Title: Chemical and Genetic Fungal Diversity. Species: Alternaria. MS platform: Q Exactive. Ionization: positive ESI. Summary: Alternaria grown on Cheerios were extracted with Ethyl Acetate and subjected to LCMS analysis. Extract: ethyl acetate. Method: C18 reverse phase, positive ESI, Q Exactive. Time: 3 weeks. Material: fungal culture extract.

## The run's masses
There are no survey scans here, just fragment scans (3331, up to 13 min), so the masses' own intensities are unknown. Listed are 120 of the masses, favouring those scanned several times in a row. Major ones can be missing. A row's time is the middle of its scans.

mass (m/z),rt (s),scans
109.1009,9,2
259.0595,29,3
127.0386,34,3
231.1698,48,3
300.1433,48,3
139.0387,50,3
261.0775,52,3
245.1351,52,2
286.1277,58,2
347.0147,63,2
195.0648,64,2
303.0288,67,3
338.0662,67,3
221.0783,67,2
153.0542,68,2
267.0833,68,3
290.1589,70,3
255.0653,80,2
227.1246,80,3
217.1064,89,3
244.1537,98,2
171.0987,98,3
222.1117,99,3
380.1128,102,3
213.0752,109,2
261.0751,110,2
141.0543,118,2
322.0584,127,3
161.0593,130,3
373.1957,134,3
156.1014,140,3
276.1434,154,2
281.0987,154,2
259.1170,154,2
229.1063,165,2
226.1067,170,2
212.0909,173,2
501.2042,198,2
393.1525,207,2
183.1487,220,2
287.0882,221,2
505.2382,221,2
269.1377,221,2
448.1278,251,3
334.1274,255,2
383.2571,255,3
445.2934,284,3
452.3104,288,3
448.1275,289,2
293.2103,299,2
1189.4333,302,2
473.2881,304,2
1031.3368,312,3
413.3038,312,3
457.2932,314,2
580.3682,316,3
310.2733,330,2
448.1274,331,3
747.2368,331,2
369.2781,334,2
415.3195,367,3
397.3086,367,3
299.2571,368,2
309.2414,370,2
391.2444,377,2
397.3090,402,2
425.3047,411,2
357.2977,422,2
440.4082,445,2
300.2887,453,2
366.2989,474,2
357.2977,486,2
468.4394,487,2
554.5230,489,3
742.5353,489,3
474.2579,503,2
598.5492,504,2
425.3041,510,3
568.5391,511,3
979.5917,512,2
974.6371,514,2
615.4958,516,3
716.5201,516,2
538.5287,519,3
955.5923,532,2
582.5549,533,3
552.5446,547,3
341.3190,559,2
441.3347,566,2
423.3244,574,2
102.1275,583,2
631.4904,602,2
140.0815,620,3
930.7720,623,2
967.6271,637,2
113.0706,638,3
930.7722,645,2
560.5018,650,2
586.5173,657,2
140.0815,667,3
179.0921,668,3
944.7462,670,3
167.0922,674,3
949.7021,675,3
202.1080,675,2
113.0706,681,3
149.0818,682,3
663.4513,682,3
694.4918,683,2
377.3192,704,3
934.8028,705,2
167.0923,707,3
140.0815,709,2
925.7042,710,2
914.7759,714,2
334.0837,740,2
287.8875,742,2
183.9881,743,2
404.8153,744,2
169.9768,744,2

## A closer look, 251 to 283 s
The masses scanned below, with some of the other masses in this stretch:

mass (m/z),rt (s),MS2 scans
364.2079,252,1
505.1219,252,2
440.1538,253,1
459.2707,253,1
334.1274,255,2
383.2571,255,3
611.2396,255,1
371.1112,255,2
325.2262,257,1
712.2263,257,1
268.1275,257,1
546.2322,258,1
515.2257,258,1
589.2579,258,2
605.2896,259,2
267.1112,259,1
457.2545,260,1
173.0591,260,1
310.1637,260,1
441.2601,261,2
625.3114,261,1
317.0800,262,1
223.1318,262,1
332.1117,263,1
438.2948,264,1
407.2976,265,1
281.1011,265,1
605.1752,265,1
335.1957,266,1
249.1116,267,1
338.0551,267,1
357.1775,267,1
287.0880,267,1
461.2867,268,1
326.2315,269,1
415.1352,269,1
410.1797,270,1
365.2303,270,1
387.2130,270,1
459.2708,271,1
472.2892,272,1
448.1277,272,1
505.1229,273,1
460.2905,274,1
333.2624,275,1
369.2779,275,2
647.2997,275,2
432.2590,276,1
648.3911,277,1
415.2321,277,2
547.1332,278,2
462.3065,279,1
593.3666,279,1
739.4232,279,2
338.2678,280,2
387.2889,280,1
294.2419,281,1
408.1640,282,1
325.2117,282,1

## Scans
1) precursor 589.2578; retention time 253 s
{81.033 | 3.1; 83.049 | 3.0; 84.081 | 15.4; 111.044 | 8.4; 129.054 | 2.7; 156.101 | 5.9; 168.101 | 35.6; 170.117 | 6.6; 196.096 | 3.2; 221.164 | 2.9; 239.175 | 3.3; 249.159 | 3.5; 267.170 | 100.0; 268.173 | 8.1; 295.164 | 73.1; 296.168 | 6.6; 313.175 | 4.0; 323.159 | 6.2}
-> Formula candidates: C30H41N2O8S+ 0.09. Low-mass fragments fit 170.117 C9H16NO2+, 156.101 C8H14NO2+, 111.044 C6H7O2+, 84.081 C5H10N+.

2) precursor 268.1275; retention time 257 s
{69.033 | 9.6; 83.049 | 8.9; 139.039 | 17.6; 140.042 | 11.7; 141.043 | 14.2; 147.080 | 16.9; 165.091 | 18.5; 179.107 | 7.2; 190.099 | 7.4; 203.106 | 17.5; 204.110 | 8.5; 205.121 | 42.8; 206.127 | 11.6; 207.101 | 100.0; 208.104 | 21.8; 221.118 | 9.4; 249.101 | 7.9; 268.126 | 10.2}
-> Formula candidates: C12H18N3O4+ 0.14. Low-mass fragments fit 139.039 C7H7O3+, 83.049 C5H7O+, 69.033 C4H5O+.

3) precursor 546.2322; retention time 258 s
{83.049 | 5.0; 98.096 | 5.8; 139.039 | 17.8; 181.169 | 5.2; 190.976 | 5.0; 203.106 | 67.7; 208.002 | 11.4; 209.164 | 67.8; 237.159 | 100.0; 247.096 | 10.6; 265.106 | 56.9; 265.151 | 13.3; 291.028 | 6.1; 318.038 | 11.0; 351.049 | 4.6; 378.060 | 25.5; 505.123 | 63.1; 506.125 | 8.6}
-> The ion is C28H36NO10+. This ion alone may not settle the call.

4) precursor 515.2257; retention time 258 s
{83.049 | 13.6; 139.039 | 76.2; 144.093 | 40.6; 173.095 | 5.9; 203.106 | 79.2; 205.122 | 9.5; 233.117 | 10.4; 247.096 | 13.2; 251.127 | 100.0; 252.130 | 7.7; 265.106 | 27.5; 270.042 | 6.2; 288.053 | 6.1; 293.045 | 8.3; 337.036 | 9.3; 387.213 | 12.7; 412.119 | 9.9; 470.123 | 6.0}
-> The ion is C28H35O9+.
Assigned peaks:
  83.049 C5H7O+
  139.039 C7H7O3+
  144.093 C11H12+•
  173.095 C12H13O+
  203.106 C13H15O2+
  205.122 C13H17O2+
  233.117 C14H17O3+
  247.096 C14H15O4+
  251.127 C14H19O4+
  265.106 C14H17O5+

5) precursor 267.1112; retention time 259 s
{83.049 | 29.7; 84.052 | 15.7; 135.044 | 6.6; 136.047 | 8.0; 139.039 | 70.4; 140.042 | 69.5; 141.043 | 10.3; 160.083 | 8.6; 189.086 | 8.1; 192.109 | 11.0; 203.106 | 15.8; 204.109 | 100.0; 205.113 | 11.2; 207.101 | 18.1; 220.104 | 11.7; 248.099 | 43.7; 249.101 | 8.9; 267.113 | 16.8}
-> Low-mass fragments fit 83.049 C5H7O+.

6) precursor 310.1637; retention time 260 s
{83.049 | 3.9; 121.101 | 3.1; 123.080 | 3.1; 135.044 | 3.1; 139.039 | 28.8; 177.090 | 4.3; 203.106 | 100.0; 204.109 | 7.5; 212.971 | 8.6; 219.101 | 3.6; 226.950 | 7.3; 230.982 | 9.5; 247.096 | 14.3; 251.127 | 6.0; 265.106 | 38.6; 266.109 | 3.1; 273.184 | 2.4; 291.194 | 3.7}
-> Ion C16H24NO5+, likely [M+NH4]+ of C16H20O5; structure open.
Assigned peaks:
  139.039 C7H7O3+
  177.090 C11H13O2+
  203.106 C13H15O2+
  247.096 C14H15O4+
  251.127 C14H19O4+
  265.106 C14H17O5+

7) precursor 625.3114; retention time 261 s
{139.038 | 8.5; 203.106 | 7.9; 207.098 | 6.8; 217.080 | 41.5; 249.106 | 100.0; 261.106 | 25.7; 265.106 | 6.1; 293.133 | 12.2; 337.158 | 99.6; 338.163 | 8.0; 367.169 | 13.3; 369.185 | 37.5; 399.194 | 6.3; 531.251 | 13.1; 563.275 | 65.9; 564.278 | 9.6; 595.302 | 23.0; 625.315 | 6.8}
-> Mass differences fit CH2O to 595.302. Low-mass fragments fit 139.038 C7H7O3+.

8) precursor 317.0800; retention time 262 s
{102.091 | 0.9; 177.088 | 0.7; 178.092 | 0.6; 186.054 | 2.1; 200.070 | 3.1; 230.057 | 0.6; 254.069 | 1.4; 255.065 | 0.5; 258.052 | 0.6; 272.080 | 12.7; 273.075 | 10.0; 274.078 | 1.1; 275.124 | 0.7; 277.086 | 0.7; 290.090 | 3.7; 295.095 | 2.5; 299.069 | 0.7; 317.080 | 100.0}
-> Ion formula probably C20H13O4+. This ion alone may not settle the call.

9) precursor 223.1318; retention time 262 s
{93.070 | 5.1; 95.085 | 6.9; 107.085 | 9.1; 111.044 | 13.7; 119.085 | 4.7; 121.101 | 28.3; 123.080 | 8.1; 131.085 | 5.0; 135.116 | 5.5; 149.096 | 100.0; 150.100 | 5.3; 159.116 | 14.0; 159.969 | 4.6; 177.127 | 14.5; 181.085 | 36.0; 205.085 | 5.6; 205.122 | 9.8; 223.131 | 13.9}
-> The ion is C13H19O3+.
Assigned peaks:
  93.070 C7H9+
  95.085 C7H11+
  107.085 C8H11+
  111.044 C6H7O2+
  119.085 C9H11+
  123.080 C8H11O+
  131.085 C10H11+
  135.116 C10H15+
  149.096 C10H13O+
  159.116 C12H15+
  177.127 C12H17O+
  181.085 C10H13O3+
  205.122 C13H17O2+
  223.131 C13H19O3+ (precursor)

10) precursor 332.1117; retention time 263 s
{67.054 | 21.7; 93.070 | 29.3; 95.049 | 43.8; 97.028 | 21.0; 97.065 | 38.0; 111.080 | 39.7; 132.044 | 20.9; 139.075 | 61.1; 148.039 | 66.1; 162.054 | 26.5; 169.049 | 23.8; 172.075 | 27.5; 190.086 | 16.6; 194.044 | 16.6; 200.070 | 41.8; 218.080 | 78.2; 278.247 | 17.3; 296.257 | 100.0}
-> The ion is C17H18NO6+.
Assigned peaks:
  67.054 C5H7+
  93.070 C7H9+
  95.049 C6H7O+
  97.028 C5H5O2+
  97.065 C6H9O+
  111.080 C7H11O+
  132.044 C8H6NO+
  139.075 C8H11O2+
  148.039 C8H6NO2+
  162.054 C9H8NO2+
  169.049 C8H9O4+
  172.075 C11H10NO+
  190.086 C11H12NO2+
  194.044 C9H8NO4+
  200.070 C12H10NO2+
  218.080 C12H12NO3+

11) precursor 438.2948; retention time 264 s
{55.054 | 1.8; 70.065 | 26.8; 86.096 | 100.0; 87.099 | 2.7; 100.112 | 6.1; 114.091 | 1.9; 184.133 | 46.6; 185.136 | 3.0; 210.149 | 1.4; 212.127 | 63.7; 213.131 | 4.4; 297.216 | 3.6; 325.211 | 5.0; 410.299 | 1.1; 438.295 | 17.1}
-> Ion C23H40N3O5+, likely [M+H]+ of C23H39N3O5; structure open. Likely class: Peptidomimetics.
Assigned peaks:
  70.065 C4H8N+
  86.096 C5H12N+
  100.112 C6H14N+
  184.133 C10H18NO2+
  212.127 C11H18NO3+
  325.211 C17H29N2O4+
  438.295 C23H40N3O5+ (precursor)

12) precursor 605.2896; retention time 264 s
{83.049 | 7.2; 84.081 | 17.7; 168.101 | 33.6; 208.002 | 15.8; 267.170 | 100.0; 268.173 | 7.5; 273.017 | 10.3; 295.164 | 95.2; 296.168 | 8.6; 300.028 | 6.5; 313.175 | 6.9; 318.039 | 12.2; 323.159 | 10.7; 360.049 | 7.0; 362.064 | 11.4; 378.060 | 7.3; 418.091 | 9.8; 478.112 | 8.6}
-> Low-mass fragments fit 84.081 C5H10N+, 83.049 C5H7O+.

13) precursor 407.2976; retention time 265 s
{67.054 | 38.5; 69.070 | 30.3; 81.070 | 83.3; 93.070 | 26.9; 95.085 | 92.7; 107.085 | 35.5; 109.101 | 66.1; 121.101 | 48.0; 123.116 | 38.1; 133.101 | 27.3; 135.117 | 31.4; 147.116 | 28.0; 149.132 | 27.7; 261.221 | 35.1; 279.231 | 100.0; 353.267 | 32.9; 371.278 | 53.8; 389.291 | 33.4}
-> Tentatively the lipid MG 18:0;O3 (C21H42O7, [M+H]+).
Assigned peaks:
  67.054 C5H7+
  69.070 C5H9+
  81.070 C6H9+
  93.070 C7H9+
  95.085 C7H11+
  107.085 C8H11+
  109.101 C8H13+
  123.116 C9H15+
  133.101 C10H13+
  135.117 C10H15+
  147.116 C11H15+
  149.132 C11H17+
  261.221 C18H29O+
  279.231 C18H31O2+
  353.267 C21H37O4+
  371.278 C21H39O5+

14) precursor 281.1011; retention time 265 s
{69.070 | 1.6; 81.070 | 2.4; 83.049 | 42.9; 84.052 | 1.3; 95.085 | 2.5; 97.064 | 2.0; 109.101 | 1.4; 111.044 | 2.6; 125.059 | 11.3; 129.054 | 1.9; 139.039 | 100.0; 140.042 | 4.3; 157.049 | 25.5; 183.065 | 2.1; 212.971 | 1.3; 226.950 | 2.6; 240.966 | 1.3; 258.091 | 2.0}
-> Ion C14H17O6+, likely [M+H]+ of C14H16O6; structure open.
Assigned peaks:
  83.049 C5H7O+
  125.059 C7H9O2+
  139.039 C7H7O3+
  157.049 C7H9O4+

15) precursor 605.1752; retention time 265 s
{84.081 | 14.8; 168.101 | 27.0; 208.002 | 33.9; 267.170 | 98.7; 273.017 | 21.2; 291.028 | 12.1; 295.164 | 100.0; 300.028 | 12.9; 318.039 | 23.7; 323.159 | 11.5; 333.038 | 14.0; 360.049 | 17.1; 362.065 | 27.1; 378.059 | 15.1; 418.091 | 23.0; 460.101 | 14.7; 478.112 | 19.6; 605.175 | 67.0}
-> Formula candidates: C31H29N2O11+ 0.26. Low-mass fragments fit 84.081 C5H10N+.

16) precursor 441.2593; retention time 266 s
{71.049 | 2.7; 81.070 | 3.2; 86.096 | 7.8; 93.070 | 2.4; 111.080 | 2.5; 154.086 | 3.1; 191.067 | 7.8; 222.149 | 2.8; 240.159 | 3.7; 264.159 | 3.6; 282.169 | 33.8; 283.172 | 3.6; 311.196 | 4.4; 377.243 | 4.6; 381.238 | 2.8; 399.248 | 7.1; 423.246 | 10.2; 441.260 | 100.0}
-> Mass differences fit CH2O2 + H2O to 377.243. Low-mass fragments fit 154.086 C8H12NO2+, 111.080 C7H11O+, 93.070 C7H9+, 86.096 C5H12N+, 81.070 C6H9+, 71.049 C4H7O+.

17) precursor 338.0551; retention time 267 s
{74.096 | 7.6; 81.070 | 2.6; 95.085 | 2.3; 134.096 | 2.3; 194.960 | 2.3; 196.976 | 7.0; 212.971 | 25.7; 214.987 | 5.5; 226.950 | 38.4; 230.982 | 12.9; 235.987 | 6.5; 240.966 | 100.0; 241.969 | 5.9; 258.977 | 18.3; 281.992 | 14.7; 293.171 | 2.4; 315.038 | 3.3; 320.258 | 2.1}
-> Reads as inorganic or metal-containing ion.

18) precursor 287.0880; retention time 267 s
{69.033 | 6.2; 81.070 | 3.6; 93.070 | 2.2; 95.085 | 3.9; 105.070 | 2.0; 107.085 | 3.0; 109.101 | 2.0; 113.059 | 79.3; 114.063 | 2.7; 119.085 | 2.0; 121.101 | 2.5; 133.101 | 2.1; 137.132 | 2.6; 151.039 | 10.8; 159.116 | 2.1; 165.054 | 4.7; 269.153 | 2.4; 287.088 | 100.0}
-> Ion C14H16NaO5+, likely [M+Na]+ of C14H16O5; structure open.
Assigned peaks:
  69.033 C4H5O+
  81.070 C6H9+
  95.085 C7H11+
  113.059 C6H9O2+
  151.039 C8H7O3+
  165.054 C9H9O3+
  287.088 C14H16NaO5+ (precursor)

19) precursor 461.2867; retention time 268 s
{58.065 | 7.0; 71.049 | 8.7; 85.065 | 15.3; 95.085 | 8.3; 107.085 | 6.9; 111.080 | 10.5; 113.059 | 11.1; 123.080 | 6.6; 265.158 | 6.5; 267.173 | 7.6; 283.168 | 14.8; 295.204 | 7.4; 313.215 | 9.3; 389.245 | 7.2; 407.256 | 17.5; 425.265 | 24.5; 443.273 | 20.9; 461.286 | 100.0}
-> Ion C27H41O6+, likely [M+H]+ of C27H40O6; structure open.
Assigned peaks:
  71.049 C4H7O+
  85.065 C5H9O+
  95.085 C7H11+
  107.085 C8H11+
  111.080 C7H11O+
  113.059 C6H9O2+
  123.080 C8H11O+
  267.173 C19H23O+
  283.168 C19H23O2+
  295.204 C21H27O+
  313.215 C21H29O2+
  389.245 C27H33O2+
  407.256 C27H35O3+
  461.286 C27H41O6+ (precursor)

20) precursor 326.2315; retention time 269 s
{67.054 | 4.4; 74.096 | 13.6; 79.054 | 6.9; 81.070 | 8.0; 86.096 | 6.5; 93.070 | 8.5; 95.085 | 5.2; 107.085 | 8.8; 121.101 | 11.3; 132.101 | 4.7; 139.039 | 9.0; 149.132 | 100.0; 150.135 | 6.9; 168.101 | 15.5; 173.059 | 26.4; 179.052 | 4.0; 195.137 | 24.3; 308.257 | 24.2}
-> Ion C18H32NO4+, likely [M+H]+ of C18H31NO4; structure open.
Assigned peaks:
  67.054 C5H7+
  74.096 C4H12N+
  79.054 C6H7+
  81.070 C6H9+
  86.096 C5H12N+
  93.070 C7H9+
  95.085 C7H11+
  107.085 C8H11+
  132.101 C6H14NO2+
  139.039 C7H7O3+
  149.132 C11H17+
  168.101 C9H14NO2+
  173.059 C11H9O2+
  195.137 C12H19O2+
Structure candidates for C18H31NO4 [M+H]+, most likely first:
  N-<9,10-dihydrojasmonoyl>-(S)-isoleucine, CCCCCC1C(=O)CCC1CC(=O)NC(C(=O)O)C(C)CC, p=0.18
  none of these, p=0.82

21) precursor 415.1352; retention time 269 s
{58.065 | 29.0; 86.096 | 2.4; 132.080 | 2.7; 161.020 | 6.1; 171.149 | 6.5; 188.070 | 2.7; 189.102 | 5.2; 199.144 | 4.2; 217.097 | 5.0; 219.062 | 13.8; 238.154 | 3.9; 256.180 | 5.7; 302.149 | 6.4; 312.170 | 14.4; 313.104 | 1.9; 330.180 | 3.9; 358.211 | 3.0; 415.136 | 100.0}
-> The ion is C20H24NaO8+. A better scan would help confirm this.

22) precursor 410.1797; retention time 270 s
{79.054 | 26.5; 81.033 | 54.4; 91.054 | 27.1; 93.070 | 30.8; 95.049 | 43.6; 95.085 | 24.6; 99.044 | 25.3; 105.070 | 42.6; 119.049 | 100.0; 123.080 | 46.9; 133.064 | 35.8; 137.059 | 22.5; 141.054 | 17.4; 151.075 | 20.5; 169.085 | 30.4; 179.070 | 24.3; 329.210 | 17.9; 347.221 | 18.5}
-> Ion formula probably C20H28NO8+.
Assigned peaks:
  79.054 C6H7+
  81.033 C5H5O+
  91.054 C7H7+
  93.070 C7H9+
  95.049 C6H7O+
  95.085 C7H11+
  99.044 C5H7O2+
  105.070 C8H9+
  119.049 C8H7O+
  123.080 C8H11O+
  133.064 C9H9O+
  137.059 C8H9O2+
  141.054 C7H9O3+
  151.075 C9H11O2+
  169.085 C9H13O3+
  179.070 C10H11O3+
Structure candidates for C20H24O8 [M+NH4]+, most likely first:
  Vermiculine, CC(=O)CC1CCC(=O)C=CC(=O)OC(CC(C)=O)CCC(=O)C=CC(=O)O1, p=0.21
  Vermiculinic acid, CC(=O)C=CCCC(=O)C=CC(=O)OC(CCC(=O)C=CC(=O)O)CC(C)=O, p=0.13
  none of these, p=0.66

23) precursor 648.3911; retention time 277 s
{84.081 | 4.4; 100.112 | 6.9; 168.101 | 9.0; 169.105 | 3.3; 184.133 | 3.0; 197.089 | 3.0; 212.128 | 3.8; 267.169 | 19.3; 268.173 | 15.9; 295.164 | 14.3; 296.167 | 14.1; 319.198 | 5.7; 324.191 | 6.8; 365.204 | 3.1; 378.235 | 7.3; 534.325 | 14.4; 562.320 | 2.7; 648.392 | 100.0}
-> Ion C31H55N5NaO8+, likely [M+Na]+ of C31H55N5O8; structure open.
Assigned peaks:
  84.081 C5H10N+
  100.112 C6H14N+
  168.101 C9H14NO2+
  184.133 C10H18NO2+
  197.089 C7H14N2NaO3+
  212.128 C11H18NO3+
  267.169 C14H23N2O3+
  268.173 C10H23N5NaO2+
  295.164 C15H23N2O4+
  296.167 C11H23N5NaO3+
  319.198 C16H28N2NaO3+
  324.191 C16H26N3O4+
  365.204 C17H30N2NaO5+
  534.325 C25H45N5NaO6+
  648.392 C31H55N5NaO8+ (precursor)

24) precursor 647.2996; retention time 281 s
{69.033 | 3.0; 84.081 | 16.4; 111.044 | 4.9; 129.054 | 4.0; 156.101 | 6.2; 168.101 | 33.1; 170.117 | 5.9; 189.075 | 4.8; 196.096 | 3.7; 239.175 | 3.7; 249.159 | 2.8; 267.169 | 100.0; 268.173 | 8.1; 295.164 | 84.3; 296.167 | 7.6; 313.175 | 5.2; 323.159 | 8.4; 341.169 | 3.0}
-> Low-mass fragments fit 170.117 C9H16NO2+, 156.101 C8H14NO2+, 84.081 C5H10N+.

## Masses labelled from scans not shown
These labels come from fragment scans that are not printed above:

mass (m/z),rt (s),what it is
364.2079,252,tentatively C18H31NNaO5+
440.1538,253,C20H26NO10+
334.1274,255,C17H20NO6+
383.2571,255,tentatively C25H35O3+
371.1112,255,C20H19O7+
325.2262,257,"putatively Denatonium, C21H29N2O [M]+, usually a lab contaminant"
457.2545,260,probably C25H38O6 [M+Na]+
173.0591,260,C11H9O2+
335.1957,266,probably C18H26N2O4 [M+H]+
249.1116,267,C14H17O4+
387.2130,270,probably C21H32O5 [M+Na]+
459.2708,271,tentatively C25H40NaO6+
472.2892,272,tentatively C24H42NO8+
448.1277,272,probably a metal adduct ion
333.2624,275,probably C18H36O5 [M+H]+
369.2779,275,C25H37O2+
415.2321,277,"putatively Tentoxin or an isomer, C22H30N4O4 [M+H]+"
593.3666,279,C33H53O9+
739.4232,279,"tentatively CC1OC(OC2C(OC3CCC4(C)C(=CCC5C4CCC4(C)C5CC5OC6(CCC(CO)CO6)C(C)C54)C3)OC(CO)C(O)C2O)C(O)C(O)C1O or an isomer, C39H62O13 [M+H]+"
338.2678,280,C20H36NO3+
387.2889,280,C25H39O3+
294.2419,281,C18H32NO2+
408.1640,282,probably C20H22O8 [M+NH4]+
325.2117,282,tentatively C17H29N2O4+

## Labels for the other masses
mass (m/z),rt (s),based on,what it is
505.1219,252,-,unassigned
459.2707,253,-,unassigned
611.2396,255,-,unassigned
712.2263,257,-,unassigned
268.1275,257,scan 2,unassigned
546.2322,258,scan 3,probably C28H36NO10+
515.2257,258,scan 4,C28H35O9+
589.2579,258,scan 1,unassigned
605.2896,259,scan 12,unassigned
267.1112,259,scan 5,unassigned
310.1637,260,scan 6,probably C16H20O5 [M+NH4]+
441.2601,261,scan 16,unassigned
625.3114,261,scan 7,unassigned
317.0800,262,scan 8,tentatively C20H13O4+
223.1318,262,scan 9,C13H19O3+
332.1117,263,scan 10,C17H18NO6+
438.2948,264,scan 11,probably C23H39N3O5 [M+H]+
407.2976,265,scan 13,"tentatively MG 18:0;O3, C21H42O7 [M+H]+"
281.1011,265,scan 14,probably C14H16O6 [M+H]+
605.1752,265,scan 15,unassigned
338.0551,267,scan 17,probably an inorganic or metal-containing ion
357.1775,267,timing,probably [M+Na]+ of the molecule that gives 335.1957 (C18H26N2O4)
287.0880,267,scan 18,probably C14H16O5 [M+Na]+
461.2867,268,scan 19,probably C27H40O6 [M+H]+
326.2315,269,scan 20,probably C18H31NO4 [M+H]+
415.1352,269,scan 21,probably C20H24NaO8+
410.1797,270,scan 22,tentatively C20H28NO8+
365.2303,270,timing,probably [M+H]+ of the molecule that gives 387.2130 (C21H32O5)
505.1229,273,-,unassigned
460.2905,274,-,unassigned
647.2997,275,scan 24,unassigned
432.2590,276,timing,probably [M+NH4]+ of the molecule that gives 415.2321 (putatively Tentoxin or an isomer)
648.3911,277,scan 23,probably C31H55N5O8 [M+Na]+
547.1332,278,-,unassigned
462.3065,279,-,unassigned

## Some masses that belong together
- At 266 s, 2 masses probably come from one molecule, C18H26N2O4: 335.1957 [M+H]+ and 357.1775 [M+Na]+.
- At 270 s, 2 masses probably come from one molecule, C21H32O5: 387.2130 [M+Na]+ and 365.2303 [M+H]+.
- At 277 s, 2 masses probably come from one molecule, putatively Tentoxin or an isomer (C22H30N4O4): 415.2321 [M+H]+ and 432.2590 [M+NH4]+.